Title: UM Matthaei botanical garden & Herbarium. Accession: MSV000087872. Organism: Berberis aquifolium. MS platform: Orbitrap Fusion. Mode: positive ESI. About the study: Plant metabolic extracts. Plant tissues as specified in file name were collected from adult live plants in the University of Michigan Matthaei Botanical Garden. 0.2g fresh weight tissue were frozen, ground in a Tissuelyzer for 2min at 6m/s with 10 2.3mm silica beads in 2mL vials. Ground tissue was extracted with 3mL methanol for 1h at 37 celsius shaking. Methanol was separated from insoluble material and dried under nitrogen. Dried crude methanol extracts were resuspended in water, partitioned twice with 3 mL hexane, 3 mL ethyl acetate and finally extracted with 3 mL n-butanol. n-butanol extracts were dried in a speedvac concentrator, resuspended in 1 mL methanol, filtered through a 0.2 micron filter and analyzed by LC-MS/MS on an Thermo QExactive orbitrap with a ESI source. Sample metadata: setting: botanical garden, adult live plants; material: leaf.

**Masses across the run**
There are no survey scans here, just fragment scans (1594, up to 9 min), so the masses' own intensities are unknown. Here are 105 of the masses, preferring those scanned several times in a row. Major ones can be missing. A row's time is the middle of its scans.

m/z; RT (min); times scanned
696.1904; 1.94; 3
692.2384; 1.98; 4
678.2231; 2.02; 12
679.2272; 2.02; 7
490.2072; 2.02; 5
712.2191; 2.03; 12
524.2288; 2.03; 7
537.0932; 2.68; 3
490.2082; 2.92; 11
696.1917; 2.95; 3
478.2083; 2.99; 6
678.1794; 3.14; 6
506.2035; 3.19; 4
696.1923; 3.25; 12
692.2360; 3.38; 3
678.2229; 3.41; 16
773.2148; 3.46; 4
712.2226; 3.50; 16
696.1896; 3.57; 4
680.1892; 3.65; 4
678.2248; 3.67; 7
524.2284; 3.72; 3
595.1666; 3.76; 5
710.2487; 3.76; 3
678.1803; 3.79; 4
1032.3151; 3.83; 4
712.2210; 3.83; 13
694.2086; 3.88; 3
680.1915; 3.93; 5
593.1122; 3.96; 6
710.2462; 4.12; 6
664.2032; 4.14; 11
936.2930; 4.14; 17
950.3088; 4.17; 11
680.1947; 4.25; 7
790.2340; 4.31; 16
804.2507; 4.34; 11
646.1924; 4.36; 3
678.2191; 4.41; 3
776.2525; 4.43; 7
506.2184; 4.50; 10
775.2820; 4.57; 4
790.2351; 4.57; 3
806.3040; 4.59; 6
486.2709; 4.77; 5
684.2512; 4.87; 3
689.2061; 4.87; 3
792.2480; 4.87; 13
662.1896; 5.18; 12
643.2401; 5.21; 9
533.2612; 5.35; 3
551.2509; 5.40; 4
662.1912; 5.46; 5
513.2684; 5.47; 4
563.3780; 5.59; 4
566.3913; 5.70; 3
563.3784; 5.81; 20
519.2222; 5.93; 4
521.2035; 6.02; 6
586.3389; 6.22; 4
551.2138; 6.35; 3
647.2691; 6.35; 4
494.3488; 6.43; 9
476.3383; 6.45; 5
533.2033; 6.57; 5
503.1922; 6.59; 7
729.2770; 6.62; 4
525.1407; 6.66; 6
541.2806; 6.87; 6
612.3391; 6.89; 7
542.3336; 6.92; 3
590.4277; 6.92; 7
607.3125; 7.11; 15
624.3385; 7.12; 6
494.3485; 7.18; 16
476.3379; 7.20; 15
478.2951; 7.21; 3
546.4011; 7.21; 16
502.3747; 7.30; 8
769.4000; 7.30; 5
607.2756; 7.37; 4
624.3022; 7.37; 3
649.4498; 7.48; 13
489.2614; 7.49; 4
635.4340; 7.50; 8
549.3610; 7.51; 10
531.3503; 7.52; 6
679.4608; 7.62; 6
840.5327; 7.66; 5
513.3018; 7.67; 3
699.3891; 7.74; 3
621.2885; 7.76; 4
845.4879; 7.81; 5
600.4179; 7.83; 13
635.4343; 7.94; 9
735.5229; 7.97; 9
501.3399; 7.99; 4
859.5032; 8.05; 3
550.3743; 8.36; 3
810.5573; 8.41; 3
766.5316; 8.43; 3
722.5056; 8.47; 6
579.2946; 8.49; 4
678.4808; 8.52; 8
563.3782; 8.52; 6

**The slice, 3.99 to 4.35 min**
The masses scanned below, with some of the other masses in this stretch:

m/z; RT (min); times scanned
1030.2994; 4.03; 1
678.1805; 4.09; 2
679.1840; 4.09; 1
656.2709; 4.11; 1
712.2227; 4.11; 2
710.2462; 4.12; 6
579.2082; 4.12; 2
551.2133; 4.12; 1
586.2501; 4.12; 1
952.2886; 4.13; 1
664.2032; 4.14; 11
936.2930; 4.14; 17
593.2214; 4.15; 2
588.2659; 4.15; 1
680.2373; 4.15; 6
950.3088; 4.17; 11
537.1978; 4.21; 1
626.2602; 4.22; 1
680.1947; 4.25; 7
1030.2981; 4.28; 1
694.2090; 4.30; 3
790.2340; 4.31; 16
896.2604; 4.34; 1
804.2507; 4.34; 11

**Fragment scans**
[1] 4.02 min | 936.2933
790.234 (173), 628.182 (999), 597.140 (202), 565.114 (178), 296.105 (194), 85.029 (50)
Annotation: Best ion formula, uncertain: C39H54NO25+. Another ion of the same compound would help confirm this.

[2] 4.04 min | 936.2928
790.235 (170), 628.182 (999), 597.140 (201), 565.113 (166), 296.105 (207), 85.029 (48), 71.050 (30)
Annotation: Best ion formula, uncertain: C39H54NO25+. Another ion of the same compound would help confirm this.

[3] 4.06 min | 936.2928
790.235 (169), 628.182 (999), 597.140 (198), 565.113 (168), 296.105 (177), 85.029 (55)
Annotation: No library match. No formula scored well. Mass differences fit C6H10O4 to 790.235. By mass alone: 85.029 C4H5O2+.

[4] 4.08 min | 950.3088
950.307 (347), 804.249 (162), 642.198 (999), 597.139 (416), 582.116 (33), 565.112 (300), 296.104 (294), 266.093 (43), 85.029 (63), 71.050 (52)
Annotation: Best ion formula, uncertain: C40H56NO25+. Another ion of the same compound would help confirm this.

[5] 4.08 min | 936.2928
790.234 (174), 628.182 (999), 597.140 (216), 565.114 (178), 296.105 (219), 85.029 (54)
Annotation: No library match. No formula scored well. Mass differences fit C6H10O4 to 790.234. By mass alone: 85.029 C4H5O2+.

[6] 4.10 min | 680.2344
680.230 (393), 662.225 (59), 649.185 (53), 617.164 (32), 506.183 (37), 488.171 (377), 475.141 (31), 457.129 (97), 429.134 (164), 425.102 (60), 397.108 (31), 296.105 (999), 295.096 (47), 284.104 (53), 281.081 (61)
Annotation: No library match. Candidate ion formulas, none certain: C35H38NO13+ 0.81. Top candidate: [M+H]+ of C35H37NO13.

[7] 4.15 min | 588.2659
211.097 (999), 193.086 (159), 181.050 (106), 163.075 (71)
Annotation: Assigned ions: 211.097 C11H15O4+, 193.086 C11H13O3+, 181.050 C9H9O4+, 163.075 C10H11O2+. Tentatively COc1cc(C(O)C(CO)Oc2c(OC)cc(CCCO)cc2OC)ccc1OC1OC(CO)C(O)C(O)C1O or a related isomer (C27H38O13, [M+NH4]+).

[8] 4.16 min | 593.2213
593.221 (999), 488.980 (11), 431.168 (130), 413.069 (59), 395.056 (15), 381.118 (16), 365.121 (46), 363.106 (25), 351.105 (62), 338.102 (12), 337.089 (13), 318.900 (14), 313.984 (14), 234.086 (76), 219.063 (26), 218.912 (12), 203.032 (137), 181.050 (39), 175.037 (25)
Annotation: Comes out with scan 7, and together they fit one molecule, C27H38O13, as [M+NH4]+ there and [M+Na]+ here. Tentatively COc1cc(C(O)C(CO)Oc2c(OC)cc(CCCO)cc2OC)ccc1OC1OC(CO)C(O)C(O)C1O or a related isomer (C27H38O13, [M+Na]+). Class: Lignan glycosides.
Chance of each structure for C27H38O13 [M+Na]+: COc1cc(C(O)C(CO)Oc2c(OC)cc(CCCO)cc2OC)ccc1OC1OC(CO)C(O)C(O)C1O: 43%; none of these: 57%

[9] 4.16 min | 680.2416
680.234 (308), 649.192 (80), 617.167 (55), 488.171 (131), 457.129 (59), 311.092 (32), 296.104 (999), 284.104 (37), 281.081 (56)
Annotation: Best ion formula, uncertain: C28H42NO18+. This scan alone may not settle the call.

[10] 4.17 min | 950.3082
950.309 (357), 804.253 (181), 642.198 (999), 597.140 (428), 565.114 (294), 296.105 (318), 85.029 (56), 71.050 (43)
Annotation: Best ion formula, uncertain: C40H56NO25+. Another ion of the same compound would help confirm this.

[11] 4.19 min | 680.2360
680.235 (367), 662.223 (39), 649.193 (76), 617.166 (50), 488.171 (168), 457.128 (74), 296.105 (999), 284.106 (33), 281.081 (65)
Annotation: Best ion formula, uncertain: C28H42NO18+. This scan alone may not settle the call.

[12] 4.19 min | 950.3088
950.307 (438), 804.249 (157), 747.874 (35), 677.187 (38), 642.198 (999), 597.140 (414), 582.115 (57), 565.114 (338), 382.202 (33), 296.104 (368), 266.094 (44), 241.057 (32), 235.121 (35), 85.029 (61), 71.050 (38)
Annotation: Best ion formula, uncertain: C40H56NO25+. Another ion of the same compound would help confirm this.

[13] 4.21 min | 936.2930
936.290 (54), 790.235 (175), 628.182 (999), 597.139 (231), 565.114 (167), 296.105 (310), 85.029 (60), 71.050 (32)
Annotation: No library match. No formula scored well. Mass differences fit C6H10O4 to 790.235. By mass alone: 85.029 C4H5O2+.

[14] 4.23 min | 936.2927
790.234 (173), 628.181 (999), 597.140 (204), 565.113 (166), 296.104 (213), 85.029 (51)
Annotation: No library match. No formula scored well. Mass differences fit C6H10O4 to 790.234. By mass alone: 85.029 C4H5O2+.

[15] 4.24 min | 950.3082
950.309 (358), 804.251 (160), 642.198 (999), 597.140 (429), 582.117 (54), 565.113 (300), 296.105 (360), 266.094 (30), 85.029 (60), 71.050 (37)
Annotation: Best ion formula, uncertain: C40H56NO25+. Another ion of the same compound would help confirm this.

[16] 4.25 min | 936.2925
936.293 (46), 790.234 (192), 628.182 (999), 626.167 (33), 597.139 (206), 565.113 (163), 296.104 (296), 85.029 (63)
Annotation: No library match. No formula scored well. Mass differences fit C6H10O4 to 790.234. By mass alone: 85.029 C4H5O2+.

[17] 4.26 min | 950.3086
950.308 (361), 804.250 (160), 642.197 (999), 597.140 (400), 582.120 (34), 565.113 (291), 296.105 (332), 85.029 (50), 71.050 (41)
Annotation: Best ion formula, uncertain: C40H56NO25+. Another ion of the same compound would help confirm this.

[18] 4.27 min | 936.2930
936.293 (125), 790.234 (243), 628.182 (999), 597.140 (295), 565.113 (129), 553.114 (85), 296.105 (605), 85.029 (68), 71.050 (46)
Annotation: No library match. No formula scored well. Mass differences fit C6H10O4 to 790.234. By mass alone: 85.029 C4H5O2+.

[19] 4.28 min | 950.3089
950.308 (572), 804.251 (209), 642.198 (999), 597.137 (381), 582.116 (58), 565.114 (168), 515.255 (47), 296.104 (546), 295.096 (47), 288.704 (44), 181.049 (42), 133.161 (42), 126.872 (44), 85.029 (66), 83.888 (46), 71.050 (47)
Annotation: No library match. No formula scored well. Mass differences fit C6H10O4 to 804.251. By mass alone: 85.029 C4H5O2+.

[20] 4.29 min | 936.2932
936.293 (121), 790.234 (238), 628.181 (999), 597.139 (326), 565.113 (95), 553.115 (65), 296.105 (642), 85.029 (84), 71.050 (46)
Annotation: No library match. No formula scored well. Mass differences fit C6H10O4 to 790.234. By mass alone: 85.029 C4H5O2+.

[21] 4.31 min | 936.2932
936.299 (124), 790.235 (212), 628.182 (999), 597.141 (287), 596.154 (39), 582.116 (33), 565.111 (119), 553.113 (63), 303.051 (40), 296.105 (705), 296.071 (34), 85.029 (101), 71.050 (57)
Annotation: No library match. No formula scored well. Mass differences fit C6H10O4 to 790.235. By mass alone: 85.029 C4H5O2+, 71.050 C4H7O+.

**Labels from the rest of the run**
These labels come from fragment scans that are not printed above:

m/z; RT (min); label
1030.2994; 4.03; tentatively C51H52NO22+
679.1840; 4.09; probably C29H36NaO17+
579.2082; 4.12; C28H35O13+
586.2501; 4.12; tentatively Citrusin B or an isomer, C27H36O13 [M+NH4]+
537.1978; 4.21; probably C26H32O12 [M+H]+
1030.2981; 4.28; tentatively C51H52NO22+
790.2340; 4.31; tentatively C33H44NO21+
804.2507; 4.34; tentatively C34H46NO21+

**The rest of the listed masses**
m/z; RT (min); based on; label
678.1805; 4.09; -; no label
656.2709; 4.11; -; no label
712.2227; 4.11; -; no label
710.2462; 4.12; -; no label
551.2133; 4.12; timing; probably [M+H-H2O]+ of the molecule that gives 586.2501 (tentatively Citrusin B or an isomer)
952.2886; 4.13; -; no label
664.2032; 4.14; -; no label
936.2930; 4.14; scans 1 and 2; tentatively C39H54NO25+
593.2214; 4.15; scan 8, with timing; probably [M+Na]+ of the molecule that gives 588.2659 (C27H38O13)
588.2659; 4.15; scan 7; tentatively COc1cc(C(O)C(CO)Oc2c(OC)cc(CCCO)cc2OC)ccc1OC1OC(CO)C(O)C(O)C1O or an isomer, C27H38O13 [M+NH4]+
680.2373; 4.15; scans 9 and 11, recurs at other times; tentatively C28H42NO18+ (perhaps background, or a peak's tail)
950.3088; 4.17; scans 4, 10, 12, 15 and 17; tentatively C40H56NO25+
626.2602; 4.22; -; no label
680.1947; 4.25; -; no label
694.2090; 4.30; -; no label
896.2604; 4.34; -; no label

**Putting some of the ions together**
- At 4.12 min, 2 masses probably come from one molecule, tentatively Citrusin B or an isomer (C27H36O13): 586.2501 [M+NH4]+ and 551.2133 [M+H-H2O]+.
- At 4.15 min, 2 masses probably come from one molecule, tentatively COc1cc(C(O)C(CO)Oc2c(OC)cc(CCCO)cc2OC)ccc1OC1OC(CO)C(O)C(O)C1O or an isomer (C27H38O13): 588.2659 [M+NH4]+ and 593.2214 [M+Na]+.